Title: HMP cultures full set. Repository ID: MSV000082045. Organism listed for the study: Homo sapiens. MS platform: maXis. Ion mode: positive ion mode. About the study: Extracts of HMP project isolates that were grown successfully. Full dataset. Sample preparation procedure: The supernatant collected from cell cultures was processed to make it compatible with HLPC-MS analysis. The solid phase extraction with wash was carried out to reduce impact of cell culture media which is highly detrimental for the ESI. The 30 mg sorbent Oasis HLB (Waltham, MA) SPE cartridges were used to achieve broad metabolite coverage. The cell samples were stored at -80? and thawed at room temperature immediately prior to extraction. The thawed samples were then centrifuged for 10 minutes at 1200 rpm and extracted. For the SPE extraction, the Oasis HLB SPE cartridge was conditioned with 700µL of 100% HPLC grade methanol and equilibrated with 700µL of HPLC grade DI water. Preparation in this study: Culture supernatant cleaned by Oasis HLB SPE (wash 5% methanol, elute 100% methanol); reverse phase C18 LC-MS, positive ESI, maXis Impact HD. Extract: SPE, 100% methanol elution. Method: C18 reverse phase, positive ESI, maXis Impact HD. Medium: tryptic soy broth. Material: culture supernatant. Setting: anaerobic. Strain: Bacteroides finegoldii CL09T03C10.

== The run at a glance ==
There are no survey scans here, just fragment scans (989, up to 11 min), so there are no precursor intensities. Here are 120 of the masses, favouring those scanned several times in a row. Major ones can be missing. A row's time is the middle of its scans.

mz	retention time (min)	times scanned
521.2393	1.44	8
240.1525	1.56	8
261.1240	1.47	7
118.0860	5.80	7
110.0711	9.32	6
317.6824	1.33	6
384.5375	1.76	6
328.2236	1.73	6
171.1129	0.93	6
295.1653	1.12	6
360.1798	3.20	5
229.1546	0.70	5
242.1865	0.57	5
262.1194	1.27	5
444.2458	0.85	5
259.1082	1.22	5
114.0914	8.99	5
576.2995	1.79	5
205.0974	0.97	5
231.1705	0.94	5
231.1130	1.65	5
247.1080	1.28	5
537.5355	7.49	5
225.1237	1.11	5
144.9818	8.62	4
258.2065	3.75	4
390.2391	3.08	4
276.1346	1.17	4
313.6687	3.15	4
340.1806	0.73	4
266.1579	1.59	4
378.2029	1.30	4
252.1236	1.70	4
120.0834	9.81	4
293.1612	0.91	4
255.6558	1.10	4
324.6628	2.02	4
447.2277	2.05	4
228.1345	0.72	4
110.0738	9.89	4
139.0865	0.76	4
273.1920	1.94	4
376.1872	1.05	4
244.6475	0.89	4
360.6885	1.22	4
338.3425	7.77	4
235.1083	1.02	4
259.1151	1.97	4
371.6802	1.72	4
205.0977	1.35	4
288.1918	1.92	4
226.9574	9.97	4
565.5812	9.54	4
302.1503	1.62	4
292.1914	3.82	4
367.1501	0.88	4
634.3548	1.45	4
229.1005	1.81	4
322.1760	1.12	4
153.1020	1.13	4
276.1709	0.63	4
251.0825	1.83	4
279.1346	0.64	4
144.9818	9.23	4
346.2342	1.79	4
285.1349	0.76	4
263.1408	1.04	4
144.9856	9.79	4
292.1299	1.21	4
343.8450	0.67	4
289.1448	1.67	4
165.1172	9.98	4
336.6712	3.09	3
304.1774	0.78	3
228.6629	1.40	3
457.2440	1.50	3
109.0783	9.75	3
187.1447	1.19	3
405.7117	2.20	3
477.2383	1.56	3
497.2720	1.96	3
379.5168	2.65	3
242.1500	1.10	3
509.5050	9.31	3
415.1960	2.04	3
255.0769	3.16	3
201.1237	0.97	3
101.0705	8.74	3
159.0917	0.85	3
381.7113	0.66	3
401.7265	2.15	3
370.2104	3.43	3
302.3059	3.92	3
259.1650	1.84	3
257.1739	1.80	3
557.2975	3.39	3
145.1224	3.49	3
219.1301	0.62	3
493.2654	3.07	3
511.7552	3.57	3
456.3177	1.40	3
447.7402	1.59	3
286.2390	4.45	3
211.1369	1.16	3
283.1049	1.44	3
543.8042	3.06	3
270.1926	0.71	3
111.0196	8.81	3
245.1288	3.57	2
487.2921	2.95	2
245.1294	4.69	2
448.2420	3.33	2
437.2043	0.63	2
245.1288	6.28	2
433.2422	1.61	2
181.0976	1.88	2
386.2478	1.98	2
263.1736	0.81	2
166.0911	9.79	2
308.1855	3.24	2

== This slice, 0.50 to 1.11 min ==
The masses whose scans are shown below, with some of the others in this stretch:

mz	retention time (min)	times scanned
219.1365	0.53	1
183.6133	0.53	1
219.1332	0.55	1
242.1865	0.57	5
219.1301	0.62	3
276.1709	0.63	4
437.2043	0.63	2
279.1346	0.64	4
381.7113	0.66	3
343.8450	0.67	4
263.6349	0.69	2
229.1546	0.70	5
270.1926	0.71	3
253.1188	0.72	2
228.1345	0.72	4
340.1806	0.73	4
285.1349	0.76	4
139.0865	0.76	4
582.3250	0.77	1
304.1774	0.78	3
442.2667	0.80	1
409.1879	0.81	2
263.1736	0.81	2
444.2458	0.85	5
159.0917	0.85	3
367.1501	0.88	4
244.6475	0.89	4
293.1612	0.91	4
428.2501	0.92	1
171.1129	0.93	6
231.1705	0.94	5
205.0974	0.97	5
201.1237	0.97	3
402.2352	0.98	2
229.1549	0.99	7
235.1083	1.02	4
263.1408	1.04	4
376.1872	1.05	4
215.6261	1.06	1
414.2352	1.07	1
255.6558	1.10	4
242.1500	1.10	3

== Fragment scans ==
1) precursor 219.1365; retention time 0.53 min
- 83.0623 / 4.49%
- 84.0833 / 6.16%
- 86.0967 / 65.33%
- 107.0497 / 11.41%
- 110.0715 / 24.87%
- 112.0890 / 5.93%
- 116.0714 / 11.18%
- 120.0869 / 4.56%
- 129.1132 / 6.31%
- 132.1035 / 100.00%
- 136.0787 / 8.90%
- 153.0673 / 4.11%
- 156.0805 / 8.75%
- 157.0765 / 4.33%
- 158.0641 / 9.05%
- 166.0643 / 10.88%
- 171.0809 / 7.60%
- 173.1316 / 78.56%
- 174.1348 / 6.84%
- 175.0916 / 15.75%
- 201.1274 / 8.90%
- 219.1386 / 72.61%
Precursor loses CH2O2 to 173.1316. Low-mass fragments fit 173.1316 C13H17+, 129.1132 C5H13N4+, 86.0967 C5H12N+. Possible markers: 86.0967 (leucine or isoleucine immonium).

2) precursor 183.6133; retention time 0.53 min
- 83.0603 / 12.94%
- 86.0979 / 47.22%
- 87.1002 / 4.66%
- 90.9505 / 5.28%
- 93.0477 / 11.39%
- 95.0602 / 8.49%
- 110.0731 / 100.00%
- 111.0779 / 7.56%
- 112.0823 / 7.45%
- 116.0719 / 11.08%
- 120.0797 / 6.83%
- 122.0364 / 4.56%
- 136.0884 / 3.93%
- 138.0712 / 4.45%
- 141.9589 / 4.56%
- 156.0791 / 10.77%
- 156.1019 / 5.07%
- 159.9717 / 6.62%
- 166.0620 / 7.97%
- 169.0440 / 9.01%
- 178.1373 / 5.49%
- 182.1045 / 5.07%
Not annotated.

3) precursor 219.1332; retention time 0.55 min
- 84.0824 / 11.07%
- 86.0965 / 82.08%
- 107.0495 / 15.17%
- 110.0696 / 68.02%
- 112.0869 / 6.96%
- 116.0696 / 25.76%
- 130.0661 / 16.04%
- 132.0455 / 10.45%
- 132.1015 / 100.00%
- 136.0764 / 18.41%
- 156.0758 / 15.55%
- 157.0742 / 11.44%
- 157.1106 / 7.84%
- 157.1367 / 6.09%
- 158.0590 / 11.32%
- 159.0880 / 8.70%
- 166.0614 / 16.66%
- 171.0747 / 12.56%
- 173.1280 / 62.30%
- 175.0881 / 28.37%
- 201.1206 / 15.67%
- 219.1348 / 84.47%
Composition C9H19N2O4+; not identified further. This scan alone may not settle the call. Estimated probability 0.96.
Assigned peaks: m/z 86.0965 C5H12N+; m/z 107.0495 C7H7O+; m/z 116.0696 C5H10NO2+; m/z 132.1015 C6H14NO2+; m/z 136.0764 C8H10NO+; m/z 173.1280 C8H17N2O2+; m/z 219.1348 C9H19N2O4+ precursor

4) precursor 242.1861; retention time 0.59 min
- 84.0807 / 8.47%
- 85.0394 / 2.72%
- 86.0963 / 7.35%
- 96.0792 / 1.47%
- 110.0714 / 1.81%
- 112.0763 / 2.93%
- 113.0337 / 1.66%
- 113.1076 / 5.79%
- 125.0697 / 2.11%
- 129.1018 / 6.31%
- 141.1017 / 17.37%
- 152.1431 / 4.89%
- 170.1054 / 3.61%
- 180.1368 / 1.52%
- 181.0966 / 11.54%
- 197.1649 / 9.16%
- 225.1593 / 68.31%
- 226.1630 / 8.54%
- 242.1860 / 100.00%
Ion C12H24N3O2+, likely [M+H]+ of C12H23N3O2; structure open. Estimated probability 0.74.
Chance of each structure for C12H23N3O2 [M+H]+: 3-(4-aminobutyl)-6-(2-methylpropyl)piperazine-2,5-dione, CC(C)CC1NC(=O)C(CCCCN)NC1=O, p=40%; 3-(4-aminobutyl)-6-[(2S)-butan-2-yl]piperazine-2,5-dione, CCC(C)C1NC(=O)C(CCCCN)NC1=O (in silico), p=10%; other, p=50%
Assigned peaks: m/z 84.0807 C5H10N+; m/z 86.0963 C5H12N+; m/z 112.0763 C6H10NO+; m/z 113.1076 C6H13N2+; m/z 129.1018 C6H13N2O+; m/z 141.1017 C7H13N2O+; m/z 152.1431 C10H18N+; m/z 197.1649 C11H21N2O+; m/z 225.1593 C12H21N2O2+; m/z 242.1860 C12H24N3O2+ precursor

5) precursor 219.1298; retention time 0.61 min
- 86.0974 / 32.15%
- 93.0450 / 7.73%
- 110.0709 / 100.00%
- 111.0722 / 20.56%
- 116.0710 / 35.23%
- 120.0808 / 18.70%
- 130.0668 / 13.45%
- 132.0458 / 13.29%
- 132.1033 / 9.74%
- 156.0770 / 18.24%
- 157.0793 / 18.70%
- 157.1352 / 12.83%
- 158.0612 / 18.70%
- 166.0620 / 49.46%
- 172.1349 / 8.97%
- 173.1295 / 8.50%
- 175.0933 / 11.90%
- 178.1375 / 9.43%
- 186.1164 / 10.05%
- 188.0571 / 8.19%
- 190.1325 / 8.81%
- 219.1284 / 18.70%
The ion at 110.0709 would be the monomer if this is a proton-bound dimer.

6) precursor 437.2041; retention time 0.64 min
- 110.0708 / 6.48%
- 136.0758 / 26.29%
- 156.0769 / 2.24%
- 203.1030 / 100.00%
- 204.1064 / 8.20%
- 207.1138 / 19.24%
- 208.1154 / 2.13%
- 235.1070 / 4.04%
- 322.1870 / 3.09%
Ion C20H29N4O7+, likely [M+H]+ of C20H28N4O7; structure open. Estimated probability 0.95. Likely class: Polypeptides.
Chance of each structure for C20H28N4O7 [M+H]+: CC(N)C(=O)NC(Cc1ccc(O)cc1)C(=O)N1CCCC1C(=O)NC(CO)C(=O)O (in silico), p=21%; other, p=79%
Assigned peaks: m/z 110.0708 C5H8N3+; m/z 136.0758 C8H10NO+; m/z 203.1030 C8H15N2O4+; m/z 235.1070 C12H15N2O3+

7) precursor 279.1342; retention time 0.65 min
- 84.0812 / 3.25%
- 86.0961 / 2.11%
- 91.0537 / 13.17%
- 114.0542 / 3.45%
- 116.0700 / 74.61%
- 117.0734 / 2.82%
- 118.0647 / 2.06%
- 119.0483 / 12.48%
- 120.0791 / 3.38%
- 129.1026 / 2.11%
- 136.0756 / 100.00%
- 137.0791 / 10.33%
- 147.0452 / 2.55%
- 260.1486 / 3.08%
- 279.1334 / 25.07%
C14H18N2O4, seen as [M+H]+. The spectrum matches tyrosyl-proline, NC(Cc1ccc(O)cc1)C(=O)N1CCCC1C(=O)O (MSI level 2).
Assigned peaks: m/z 84.0812 C5H10N+; m/z 86.0961 C5H12N+; m/z 91.0537 C7H7+ benzyl/tropylium; m/z 114.0542 C5H8NO2+ (*N1CCCC1C(=O)O); m/z 116.0700 C5H10NO2+ (*N1CCCC1C(=O)O); m/z 119.0483 C8H7O+; m/z 136.0756 C8H10NO+ tyrosine immonium; m/z 279.1334 C14H19N2O4+ precursor

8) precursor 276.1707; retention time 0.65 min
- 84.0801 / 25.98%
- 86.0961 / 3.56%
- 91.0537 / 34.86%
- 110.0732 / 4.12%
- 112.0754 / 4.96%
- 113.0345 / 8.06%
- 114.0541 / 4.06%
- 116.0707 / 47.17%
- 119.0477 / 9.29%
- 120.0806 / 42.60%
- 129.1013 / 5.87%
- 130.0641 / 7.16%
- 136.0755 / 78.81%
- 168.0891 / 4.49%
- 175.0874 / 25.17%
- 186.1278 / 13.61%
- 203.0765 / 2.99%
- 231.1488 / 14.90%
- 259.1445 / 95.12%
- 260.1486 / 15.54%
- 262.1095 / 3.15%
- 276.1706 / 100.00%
Ion C15H22N3O2+, likely [M+H]+ of C15H21N3O2; structure open. Estimated probability 0.71. Likely class: Carboxylic acids and derivatives.
Chance of each structure for C15H21N3O2 [M+H]+: 3-(4-aminobutyl)-6-benzylpiperazine-2,5-dione, NCCCCC1NC(=O)C(Cc2ccccc2)NC1=O, p=22%; CC(C)C1(C)N=C(C(N)Cc2ccc(O)cc2)NC1=O, p=6%; other, p=72%
Assigned peaks: m/z 84.0801 C5H10N+; m/z 91.0537 C7H7+; m/z 112.0754 C6H10NO+; m/z 113.0345 C4H5N2O2+; m/z 114.0541 C5H8NO2+; m/z 116.0707 C5H10NO2+; m/z 129.1013 C6H13N2O+; m/z 130.0641 C9H8N+; m/z 136.0755 C8H10NO+; m/z 186.1278 C13H16N+; m/z 231.1488 C14H19N2O+; m/z 259.1445 C15H19N2O2+; m/z 276.1706 C15H22N3O2+ precursor

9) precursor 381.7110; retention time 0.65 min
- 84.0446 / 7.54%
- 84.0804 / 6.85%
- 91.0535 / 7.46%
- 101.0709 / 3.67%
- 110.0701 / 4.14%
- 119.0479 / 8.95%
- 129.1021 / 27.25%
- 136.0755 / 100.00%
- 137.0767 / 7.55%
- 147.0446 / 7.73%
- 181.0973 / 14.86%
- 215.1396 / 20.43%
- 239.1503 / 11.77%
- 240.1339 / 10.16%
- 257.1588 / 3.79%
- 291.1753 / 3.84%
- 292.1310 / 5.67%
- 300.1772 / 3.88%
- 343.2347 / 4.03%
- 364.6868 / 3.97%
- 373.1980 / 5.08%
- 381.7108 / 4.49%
Low-mass fragments fit 129.1021 C6H13N2O+, 91.0535 C7H7+, 84.0804 C5H10N+, 84.0446 C4H6NO+.

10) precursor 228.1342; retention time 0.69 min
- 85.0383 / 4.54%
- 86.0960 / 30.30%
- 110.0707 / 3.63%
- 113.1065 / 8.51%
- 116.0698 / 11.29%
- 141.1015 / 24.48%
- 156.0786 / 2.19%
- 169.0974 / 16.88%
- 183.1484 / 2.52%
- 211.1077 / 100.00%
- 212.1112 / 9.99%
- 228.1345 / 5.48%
Ion C10H18N3O3+, likely [M+H]+ of C10H17N3O3; structure open. Estimated probability 0.87.
Chance of each structure for C10H17N3O3 [M+H]+: Cordycedipeptide A, CCC(C)C1NC(=O)C(CC(N)=O)NC1=O, p=39%; CC(C)CC1NC(=O)C(CC(N)=O)NC1=O, p=20%; other, p=41%
Assigned peaks: m/z 86.0960 C5H12N+; m/z 113.1065 C6H13N2+; m/z 116.0698 C5H10NO2+; m/z 141.1015 C7H13N2O+; m/z 169.0974 C8H13N2O2+; m/z 211.1077 C10H15N2O3+; m/z 228.1345 C10H18N3O3+ precursor

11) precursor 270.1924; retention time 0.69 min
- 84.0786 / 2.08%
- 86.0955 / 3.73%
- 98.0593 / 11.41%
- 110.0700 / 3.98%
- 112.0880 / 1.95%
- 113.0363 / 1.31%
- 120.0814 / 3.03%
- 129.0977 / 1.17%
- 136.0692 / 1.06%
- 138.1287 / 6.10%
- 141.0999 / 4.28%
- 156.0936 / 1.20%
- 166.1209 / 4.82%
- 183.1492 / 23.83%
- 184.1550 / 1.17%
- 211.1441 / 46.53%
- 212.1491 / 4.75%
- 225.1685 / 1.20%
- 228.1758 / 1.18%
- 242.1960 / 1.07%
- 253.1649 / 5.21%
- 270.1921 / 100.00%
Ion C12H24N5O2+, likely [M+H]+ of C12H23N5O2; structure open. Estimated probability 0.96.
Chance of each structure for C12H23N5O2 [M+H]+: cyclo(L-Leu-Arg), CC(C)CC1NC(=O)C(CCCNC(=N)N)NC1=O, p=44%; CCC(C)C1NC(=O)C(CCCNC(=N)N)NC1=O (in silico), p=7%; other, p=49%
Assigned peaks: m/z 86.0955 C5H12N+; m/z 98.0593 C5H8NO+; m/z 166.1209 C8H14N4+•; m/z 183.1492 C10H19N2O+; m/z 211.1441 C11H19N2O2+; m/z 253.1649 C12H21N4O2+; m/z 270.1921 C12H24N5O2+ precursor

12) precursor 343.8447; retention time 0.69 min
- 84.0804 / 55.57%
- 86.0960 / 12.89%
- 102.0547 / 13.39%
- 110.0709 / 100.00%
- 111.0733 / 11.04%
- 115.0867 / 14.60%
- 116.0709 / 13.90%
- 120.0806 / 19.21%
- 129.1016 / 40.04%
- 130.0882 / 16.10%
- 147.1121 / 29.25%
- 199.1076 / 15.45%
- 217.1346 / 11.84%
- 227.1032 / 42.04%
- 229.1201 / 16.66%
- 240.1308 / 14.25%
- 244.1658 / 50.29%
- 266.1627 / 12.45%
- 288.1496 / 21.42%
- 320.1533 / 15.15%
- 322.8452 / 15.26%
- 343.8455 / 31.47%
Low-mass fragments fit 116.0709 C5H10NO2+, 115.0867 C5H11N2O+, 110.0709 C5H8N3+, 102.0547 C4H8NO2+, 86.0960 C5H12N+, 84.0804 C5H10N+. Possible markers: 110.0709 (histidine immonium), 84.0804 (lysine or pipecolate immonium).

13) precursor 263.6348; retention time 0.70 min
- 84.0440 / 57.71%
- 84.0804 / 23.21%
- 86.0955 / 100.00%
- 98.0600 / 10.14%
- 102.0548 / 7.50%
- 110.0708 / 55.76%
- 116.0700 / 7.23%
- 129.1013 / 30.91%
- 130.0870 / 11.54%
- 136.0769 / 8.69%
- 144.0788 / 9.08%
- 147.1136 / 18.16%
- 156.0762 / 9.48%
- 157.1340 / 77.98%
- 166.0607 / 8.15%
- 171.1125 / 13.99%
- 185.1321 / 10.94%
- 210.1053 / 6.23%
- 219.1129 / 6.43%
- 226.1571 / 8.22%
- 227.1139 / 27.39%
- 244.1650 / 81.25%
Unknown.

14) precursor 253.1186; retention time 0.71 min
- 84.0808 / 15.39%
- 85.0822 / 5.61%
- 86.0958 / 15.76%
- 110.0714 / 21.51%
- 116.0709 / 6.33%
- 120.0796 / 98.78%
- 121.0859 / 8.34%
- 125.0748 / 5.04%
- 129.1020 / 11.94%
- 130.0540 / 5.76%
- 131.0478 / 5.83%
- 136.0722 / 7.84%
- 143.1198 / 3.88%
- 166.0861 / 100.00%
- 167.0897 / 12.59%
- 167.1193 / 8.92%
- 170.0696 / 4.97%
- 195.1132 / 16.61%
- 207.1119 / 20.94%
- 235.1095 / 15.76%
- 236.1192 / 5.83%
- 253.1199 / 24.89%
[M+H]+ of C12H16N2O4; a weak lead is Ser-phe, NC(CO)C(=O)NC(Cc1ccccc1)C(=O)O or something close to it. Estimated probability 0.61.
Assigned peaks: m/z 84.0808 C5H10N+; m/z 86.0958 C5H12N+; m/z 116.0709 C5H10NO2+; m/z 129.1020 C6H13N2O+; m/z 166.0861 C9H12NO2+; m/z 195.1132 C10H15N2O2+; m/z 207.1119 C11H15N2O2+; m/z 253.1199 C12H17N2O4+ precursor

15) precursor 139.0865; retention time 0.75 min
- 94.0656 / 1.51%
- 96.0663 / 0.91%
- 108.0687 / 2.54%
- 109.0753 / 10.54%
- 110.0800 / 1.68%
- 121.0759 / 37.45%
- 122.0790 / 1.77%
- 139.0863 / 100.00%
Ion C7H11N2O+, likely [M+H]+ of C7H10N2O; structure open. Estimated probability 0.93.
Chance of each structure for C7H10N2O [M+H]+: 2-(3-methylpyrazin-2-yl)ethanol, Cc1nccnc1CCO, p=30%; 2-(6-methylpyrazin-2-yl)ethanol, Cc1cncc(CCO)n1, p=21%; 2-(5-methylpyrazin-2-yl)ethanol, Cc1cnc(CCO)cn1, p=5%; 3-(2-methyl-1H-imidazol-5-yl)prop-2-en-1-ol, Cc1ncc(C=CCO)[nH]1, p=3%; other, p=41%
Assigned peaks: m/z 94.0656 C6H8N+; m/z 109.0753 C6H9N2+; m/z 121.0759 C7H9N2+; m/z 139.0863 C7H11N2O+ precursor

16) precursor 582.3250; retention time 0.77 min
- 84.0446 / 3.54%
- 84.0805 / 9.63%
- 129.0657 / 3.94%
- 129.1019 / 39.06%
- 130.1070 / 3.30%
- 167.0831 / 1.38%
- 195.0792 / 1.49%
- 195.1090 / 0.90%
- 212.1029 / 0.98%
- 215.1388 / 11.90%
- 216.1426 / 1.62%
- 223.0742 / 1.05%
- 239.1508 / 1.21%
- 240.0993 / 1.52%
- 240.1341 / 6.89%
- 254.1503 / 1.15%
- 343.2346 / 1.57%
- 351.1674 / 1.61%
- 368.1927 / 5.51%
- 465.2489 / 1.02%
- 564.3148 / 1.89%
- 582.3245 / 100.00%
Ion C26H44N7O8+, likely [M+H]+ of C26H43N7O8; structure open. Estimated probability 0.99.
Assigned peaks: m/z 84.0446 C4H6NO+; m/z 84.0805 C5H10N+; m/z 129.0657 C5H9N2O2+; m/z 129.1019 C6H13N2O+; m/z 215.1388 C10H19N2O3+; m/z 240.1341 C11H18N3O3+; m/z 343.2346 C16H31N4O4+; m/z 368.1927 C16H26N5O5+; m/z 564.3148 C26H42N7O7+; m/z 582.3245 C26H44N7O8+ precursor

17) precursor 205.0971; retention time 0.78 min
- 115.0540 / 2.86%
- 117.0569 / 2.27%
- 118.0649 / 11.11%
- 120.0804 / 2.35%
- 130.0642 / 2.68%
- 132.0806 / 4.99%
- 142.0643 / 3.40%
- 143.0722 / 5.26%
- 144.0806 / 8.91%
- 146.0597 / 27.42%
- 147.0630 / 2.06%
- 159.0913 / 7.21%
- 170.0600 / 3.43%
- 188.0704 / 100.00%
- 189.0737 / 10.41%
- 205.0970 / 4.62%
C11H12N2O2, seen as [M+H]+. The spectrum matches Tryptophan, NC(Cc1c[nH]c2ccccc12)C(=O)O (MSI level 2). The spectrum does not separate it from O=C(O)CNCc1c[nH]c2ccccc12.
Assigned peaks: m/z 115.0540 C9H7+; m/z 118.0649 C8H8N+; m/z 130.0642 C9H8N+; m/z 132.0806 C9H10N+; m/z 142.0643 C10H8N+; m/z 144.0806 C10H10N+; m/z 146.0597 C9H8NO+; m/z 159.0913 C10H11N2+; m/z 170.0600 C11H8NO+; m/z 188.0704 C11H10NO2+; m/z 205.0970 C11H13N2O2+ precursor

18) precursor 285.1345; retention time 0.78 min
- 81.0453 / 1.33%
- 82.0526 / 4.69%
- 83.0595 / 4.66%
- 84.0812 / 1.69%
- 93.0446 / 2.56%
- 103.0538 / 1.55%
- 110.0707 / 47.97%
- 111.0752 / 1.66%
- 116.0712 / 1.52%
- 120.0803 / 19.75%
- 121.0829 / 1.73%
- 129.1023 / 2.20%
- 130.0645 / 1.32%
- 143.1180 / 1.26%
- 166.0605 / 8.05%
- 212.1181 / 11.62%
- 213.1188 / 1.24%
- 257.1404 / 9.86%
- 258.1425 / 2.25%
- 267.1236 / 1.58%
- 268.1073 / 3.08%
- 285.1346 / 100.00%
Composition C15H17N4O2+; not identified further. Estimated probability 1.00.
Chance of each structure: CYCLO(-HIS-PHE), O=C1NC(Cc2cnc[nH]2)C(=O)NC1Cc1ccccc1 as [M+H]+, p=49%; Phe-his, NC(Cc1ccccc1)C(=O)NC(Cc1cnc[nH]1)C(=O)O as [M+H-H2O]+, p=14%; other, p=37%
Assigned peaks: m/z 83.0595 C4H7N2+; m/z 93.0446 C5H5N2+; m/z 110.0707 C5H8N3+; m/z 166.0605 C7H8N3O2+; m/z 212.1181 C13H14N3+; m/z 257.1404 C14H17N4O+; m/z 268.1073 C15H14N3O2+; m/z 285.1346 C15H17N4O2+ precursor

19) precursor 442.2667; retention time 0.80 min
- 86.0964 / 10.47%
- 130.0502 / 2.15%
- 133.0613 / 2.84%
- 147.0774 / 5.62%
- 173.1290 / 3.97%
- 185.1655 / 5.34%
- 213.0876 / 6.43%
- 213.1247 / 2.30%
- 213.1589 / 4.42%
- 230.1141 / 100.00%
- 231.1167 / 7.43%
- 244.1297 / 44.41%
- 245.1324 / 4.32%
Ion C20H36N5O6+, likely [M+H]+ of C20H35N5O6; structure open. Estimated probability 0.98.
Chance of each structure for C20H35N5O6 [M+H]+: CCC(C)C(N)C(=O)NC(C(=O)N1CCCC1C(=O)NC(CC(N)=O)C(=O)O)C(C)C (in silico), p=8%; CC(C)CC(N)C(=O)NC(C(=O)N1CCCC1C(=O)NC(CC(N)=O)C(=O)O)C(C)C (in silico), p=4%; other, p=88%
Assigned peaks: m/z 86.0964 C5H12N+; m/z 185.1655 C10H21N2O+; m/z 213.0876 C9H13N2O4+; m/z 213.1589 C11H21N2O2+; m/z 230.1141 C9H16N3O4+; m/z 244.1297 C10H18N3O4+

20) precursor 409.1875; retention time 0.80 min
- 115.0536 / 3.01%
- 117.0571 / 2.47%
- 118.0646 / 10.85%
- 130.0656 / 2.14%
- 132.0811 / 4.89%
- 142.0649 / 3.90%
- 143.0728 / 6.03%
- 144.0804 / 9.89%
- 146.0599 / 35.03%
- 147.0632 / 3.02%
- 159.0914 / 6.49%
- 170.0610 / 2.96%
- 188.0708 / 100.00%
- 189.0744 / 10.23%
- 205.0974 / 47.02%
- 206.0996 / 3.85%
Composition C22H25N4O4+; not identified further. Estimated probability 0.99. Likely class: Indoles and derivatives.
Assigned peaks: m/z 118.0646 C8H8N+; m/z 132.0811 C9H10N+; m/z 144.0804 C10H10N+; m/z 146.0599 C9H8NO+; m/z 159.0914 C10H11N2+; m/z 188.0708 C11H10NO2+; m/z 205.0974 C11H13N2O2+

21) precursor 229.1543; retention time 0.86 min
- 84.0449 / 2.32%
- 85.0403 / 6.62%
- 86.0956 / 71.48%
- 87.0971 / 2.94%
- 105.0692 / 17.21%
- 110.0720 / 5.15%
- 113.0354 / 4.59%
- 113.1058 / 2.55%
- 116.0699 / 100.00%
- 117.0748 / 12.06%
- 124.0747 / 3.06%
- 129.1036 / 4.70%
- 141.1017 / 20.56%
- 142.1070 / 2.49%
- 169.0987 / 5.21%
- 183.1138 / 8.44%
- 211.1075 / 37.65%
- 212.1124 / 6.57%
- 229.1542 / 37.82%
Ion C11H21N2O3+, likely [M+H]+ of C11H20N2O3; structure open. Estimated probability 0.94.
Assigned peaks: m/z 85.0403 C3H5N2O+; m/z 86.0956 C5H12N+; m/z 105.0692 C8H9+; m/z 116.0699 C5H10NO2+; m/z 141.1017 C7H13N2O+; m/z 229.1542 C11H21N2O3+ precursor

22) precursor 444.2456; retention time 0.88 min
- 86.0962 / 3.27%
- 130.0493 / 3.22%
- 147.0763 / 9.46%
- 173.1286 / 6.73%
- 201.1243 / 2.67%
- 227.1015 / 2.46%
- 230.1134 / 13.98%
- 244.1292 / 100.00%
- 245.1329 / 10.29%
Ion C19H34N5O7+, likely [M+H]+ of C19H33N5O7; structure open. Estimated probability 0.99.
Chance of each structure for C19H33N5O7 [M+H]+: CCC(C)C(NC(=O)C(N)CO)C(=O)N1CCCC1C(=O)NC(CCC(N)=O)C(=O)O (in silico), p=13%; CC(C)CC(NC(=O)C(N)CO)C(=O)N1CCCC1C(=O)NC(CCC(N)=O)C(=O)O (in silico), p=6%; other, p=81%
Assigned peaks: m/z 147.0763 C5H11N2O3+; m/z 173.1286 C8H17N2O2+; m/z 230.1134 C9H16N3O4+; m/z 244.1292 C10H18N3O4+

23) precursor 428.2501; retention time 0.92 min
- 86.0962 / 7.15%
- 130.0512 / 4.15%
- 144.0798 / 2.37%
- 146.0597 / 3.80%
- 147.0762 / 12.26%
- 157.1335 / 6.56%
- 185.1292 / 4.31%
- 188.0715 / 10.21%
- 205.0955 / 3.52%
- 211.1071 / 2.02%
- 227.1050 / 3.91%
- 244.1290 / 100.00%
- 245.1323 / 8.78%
Ion C19H34N5O6+, likely [M+H]+ of C19H33N5O6; structure open. Estimated probability 0.97.
Chance of each structure for C19H33N5O6 [M+H]+: CC(C)CC(NC(=O)C(C)N)C(=O)N1CCCC1C(=O)NC(CCC(N)=O)C(=O)O (in silico), p=13%; CCC(C)C(NC(=O)C(C)N)C(=O)N1CCCC1C(=O)NC(CCC(N)=O)C(=O)O (in silico), p=8%; other, p=79%
Assigned peaks: m/z 86.0962 C5H12N+; m/z 147.0762 C5H11N2O3+; m/z 157.1335 C8H17N2O+; m/z 185.1292 C9H17N2O2+; m/z 244.1290 C10H18N3O4+

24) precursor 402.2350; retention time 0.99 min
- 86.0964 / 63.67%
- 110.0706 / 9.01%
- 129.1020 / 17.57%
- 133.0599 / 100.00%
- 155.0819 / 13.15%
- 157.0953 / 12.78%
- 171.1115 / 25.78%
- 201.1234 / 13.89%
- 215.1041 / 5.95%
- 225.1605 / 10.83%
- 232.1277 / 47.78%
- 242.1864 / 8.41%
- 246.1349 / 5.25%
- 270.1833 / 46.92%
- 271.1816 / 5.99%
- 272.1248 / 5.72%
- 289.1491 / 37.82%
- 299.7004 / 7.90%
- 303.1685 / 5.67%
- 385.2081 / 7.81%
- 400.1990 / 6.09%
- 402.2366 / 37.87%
Ion C17H32N5O6+, likely [M+H]+ of C17H31N5O6; structure open. Estimated probability 0.97.
Chance of each structure for C17H31N5O6 [M+H]+: CCC(C)C(N)C(=O)NCC(=O)NC(C(=O)NC(CC(N)=O)C(=O)O)C(C)C (in silico), p=7%; CC(C)CC(N)C(=O)NCC(=O)NC(C(=O)NC(CC(N)=O)C(=O)O)C(C)C (in silico), p=5%; other, p=88%
Assigned peaks: m/z 86.0964 C5H12N+; m/z 110.0706 C5H8N3+; m/z 129.1020 C6H13N2O+; m/z 133.0599 C4H9N2O3+; m/z 155.0819 C7H11N2O2+; m/z 201.1234 C9H17N2O3+; m/z 225.1605 C12H21N2O2+; m/z 232.1277 C9H18N3O4+; m/z 242.1864 C12H24N3O2+; m/z 289.1491 C11H21N4O5+; m/z 385.2081 C17H29N4O6+; m/z 402.2366 C17H32N5O6+ precursor

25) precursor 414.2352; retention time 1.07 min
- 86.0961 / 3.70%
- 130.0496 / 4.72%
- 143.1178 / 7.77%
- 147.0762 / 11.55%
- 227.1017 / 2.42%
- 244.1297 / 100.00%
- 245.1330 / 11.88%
Ion C18H32N5O6+, likely [M+H]+ of C18H31N5O6; structure open. Estimated probability 0.99.
Chance of each structure for C18H31N5O6 [M+H]+: CCC(C)C(NC(=O)CN)C(=O)N1CCCC1C(=O)NC(CCC(N)=O)C(=O)O (in silico), p=11%; CC(C)CC(NC(=O)CN)C(=O)N1CCCC1C(=O)NC(CCC(N)=O)C(=O)O (in silico), p=5%; other, p=84%
Assigned peaks: m/z 130.0496 C5H8NO3+; m/z 143.1178 C7H15N2O+; m/z 147.0762 C5H11N2O3+; m/z 244.1297 C10H18N3O4+

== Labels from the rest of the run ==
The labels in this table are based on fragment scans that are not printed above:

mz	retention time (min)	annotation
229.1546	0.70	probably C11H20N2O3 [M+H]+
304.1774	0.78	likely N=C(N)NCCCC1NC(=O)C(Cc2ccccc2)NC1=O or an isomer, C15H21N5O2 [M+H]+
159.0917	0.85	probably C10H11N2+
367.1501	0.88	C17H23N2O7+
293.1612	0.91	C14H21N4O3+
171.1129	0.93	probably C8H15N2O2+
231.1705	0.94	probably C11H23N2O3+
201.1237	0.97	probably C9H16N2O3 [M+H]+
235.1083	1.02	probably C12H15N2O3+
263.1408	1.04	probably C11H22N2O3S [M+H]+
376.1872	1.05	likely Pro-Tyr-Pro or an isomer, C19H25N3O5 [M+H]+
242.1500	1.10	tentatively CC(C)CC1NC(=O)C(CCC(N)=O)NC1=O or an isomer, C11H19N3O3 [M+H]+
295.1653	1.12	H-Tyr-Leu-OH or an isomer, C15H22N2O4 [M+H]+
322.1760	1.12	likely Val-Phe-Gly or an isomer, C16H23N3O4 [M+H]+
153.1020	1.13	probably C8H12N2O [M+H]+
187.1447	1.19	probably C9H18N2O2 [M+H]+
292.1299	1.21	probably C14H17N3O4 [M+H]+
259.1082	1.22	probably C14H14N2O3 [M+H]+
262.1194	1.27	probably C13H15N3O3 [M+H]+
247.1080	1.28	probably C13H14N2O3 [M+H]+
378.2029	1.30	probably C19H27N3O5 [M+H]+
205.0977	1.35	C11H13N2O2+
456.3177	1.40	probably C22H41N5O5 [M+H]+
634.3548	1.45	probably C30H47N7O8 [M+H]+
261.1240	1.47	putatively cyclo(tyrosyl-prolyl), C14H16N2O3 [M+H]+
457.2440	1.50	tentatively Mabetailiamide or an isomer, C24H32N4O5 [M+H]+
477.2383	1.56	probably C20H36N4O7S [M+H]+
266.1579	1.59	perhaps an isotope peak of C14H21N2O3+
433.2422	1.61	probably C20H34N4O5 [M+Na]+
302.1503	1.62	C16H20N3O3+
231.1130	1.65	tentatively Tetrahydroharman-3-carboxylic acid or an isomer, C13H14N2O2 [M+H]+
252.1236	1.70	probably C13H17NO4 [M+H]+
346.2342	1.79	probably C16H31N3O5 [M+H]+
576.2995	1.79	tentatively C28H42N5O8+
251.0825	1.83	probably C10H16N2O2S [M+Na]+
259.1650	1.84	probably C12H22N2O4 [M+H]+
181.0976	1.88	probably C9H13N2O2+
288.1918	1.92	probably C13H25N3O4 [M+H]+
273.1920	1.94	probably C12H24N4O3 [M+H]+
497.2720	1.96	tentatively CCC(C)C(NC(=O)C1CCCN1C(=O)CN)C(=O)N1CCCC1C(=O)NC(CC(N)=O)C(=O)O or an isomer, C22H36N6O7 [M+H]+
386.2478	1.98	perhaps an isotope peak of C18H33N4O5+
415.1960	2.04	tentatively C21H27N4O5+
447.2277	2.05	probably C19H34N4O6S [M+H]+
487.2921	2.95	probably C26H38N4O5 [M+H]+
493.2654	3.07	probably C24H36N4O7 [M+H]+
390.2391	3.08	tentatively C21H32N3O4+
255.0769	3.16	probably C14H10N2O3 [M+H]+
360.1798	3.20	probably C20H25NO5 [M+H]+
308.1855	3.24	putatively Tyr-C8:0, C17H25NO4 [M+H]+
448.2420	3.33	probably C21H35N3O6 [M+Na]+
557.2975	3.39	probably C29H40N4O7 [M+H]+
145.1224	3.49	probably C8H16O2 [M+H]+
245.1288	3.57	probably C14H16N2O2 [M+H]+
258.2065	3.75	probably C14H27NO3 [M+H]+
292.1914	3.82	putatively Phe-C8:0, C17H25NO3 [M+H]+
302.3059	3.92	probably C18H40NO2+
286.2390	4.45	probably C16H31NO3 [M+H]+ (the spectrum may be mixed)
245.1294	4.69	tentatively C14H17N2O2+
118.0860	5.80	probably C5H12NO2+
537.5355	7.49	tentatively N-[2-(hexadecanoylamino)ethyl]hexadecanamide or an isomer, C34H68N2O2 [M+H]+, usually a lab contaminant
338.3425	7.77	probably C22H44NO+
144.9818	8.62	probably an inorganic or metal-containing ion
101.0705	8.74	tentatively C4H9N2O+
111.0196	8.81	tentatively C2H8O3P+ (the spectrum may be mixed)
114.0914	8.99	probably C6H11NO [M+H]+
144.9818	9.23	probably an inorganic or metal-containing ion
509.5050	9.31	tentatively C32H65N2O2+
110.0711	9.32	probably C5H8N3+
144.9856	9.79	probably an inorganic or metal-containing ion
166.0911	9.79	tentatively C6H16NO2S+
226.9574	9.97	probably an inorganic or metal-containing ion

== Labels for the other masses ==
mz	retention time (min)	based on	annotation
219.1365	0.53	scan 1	unknown
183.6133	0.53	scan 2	unknown
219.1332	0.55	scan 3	probably C9H19N2O4+
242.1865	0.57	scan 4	probably C12H23N3O2 [M+H]+
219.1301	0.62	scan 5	unknown
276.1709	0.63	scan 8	probably C15H21N3O2 [M+H]+
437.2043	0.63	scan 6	probably C20H28N4O7 [M+H]+
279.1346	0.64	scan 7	putatively tyrosyl-proline, C14H18N2O4 [M+H]+
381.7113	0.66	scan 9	unknown
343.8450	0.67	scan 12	unknown
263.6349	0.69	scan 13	unknown
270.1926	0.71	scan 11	probably C12H23N5O2 [M+H]+
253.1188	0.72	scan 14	tentatively Ser-phe or an isomer, C12H16N2O4 [M+H]+
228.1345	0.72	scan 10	probably C10H17N3O3 [M+H]+
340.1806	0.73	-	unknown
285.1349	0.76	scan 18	C15H17N4O2+
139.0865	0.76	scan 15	probably C7H10N2O [M+H]+
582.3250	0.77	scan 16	probably C26H43N7O8 [M+H]+
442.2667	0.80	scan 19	probably C20H35N5O6 [M+H]+
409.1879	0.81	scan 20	C22H25N4O4+
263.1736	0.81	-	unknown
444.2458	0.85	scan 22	probably C19H33N5O7 [M+H]+
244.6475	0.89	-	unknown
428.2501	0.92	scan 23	probably C19H33N5O6 [M+H]+
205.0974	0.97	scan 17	putatively Tryptophan or an isomer, C11H12N2O2 [M+H]+
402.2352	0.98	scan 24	probably C17H31N5O6 [M+H]+
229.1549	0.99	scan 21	probably C11H20N2O3 [M+H]+
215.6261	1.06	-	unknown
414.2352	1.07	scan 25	probably C18H31N5O6 [M+H]+
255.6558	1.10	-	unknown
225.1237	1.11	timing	probably [M+H-NH3]+ of the molecule that gives 242.1500 (tentatively CC(C)CC1NC(=O)C(CCC(N)=O)NC1=O or an isomer)
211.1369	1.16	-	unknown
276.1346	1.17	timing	probably [M+NH4]+ of the molecule that gives 259.1082 (C14H14N2O3)
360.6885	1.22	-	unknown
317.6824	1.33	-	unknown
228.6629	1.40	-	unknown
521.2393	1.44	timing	probably [2M+H]+ of the molecule that gives 261.1240 (putatively cyclo(tyrosyl-prolyl))
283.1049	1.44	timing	probably [M+Na]+ of the molecule that gives 261.1240 (putatively cyclo(tyrosyl-prolyl))
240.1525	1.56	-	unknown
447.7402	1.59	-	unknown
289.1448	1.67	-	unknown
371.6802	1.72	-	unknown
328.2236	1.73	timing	probably [M+H-H2O]+ of the molecule that gives 346.2342 (C16H31N3O5)
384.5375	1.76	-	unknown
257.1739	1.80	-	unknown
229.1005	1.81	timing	probably [M+H]+ of the molecule that gives 251.0825 (C10H16N2O2S)
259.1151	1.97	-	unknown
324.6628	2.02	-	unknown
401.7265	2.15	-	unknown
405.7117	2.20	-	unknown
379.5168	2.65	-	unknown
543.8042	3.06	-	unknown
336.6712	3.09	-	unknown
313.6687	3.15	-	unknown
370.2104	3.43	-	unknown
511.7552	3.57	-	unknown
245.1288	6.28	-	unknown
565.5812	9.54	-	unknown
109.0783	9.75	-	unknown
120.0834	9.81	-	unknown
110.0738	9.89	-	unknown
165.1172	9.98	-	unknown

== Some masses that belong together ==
- At 1.10 min, 2 masses probably come from one molecule, tentatively CC(C)CC1NC(=O)C(CCC(N)=O)NC1=O or an isomer (C11H19N3O3): 242.1500 [M+H]+ and 225.1237 [M+H-NH3]+.
- At 1.22 min, 2 masses probably come from one molecule, C14H14N2O3: 259.1082 [M+H]+ and 276.1346 [M+NH4]+.
- At 1.47 min, 3 masses probably come from one molecule, putatively cyclo(tyrosyl-prolyl) (C14H16N2O3): 261.1240 [M+H]+, 283.1049 [M+Na]+ and 521.2393 [2M+H]+.
- At 1.79 min, 2 masses probably come from one molecule, C16H31N3O5: 346.2342 [M+H]+ and 328.2236 [M+H-H2O]+.
- At 1.83 min, 2 masses probably come from one molecule, C10H16N2O2S: 251.0825 [M+Na]+ and 229.1005 [M+H]+.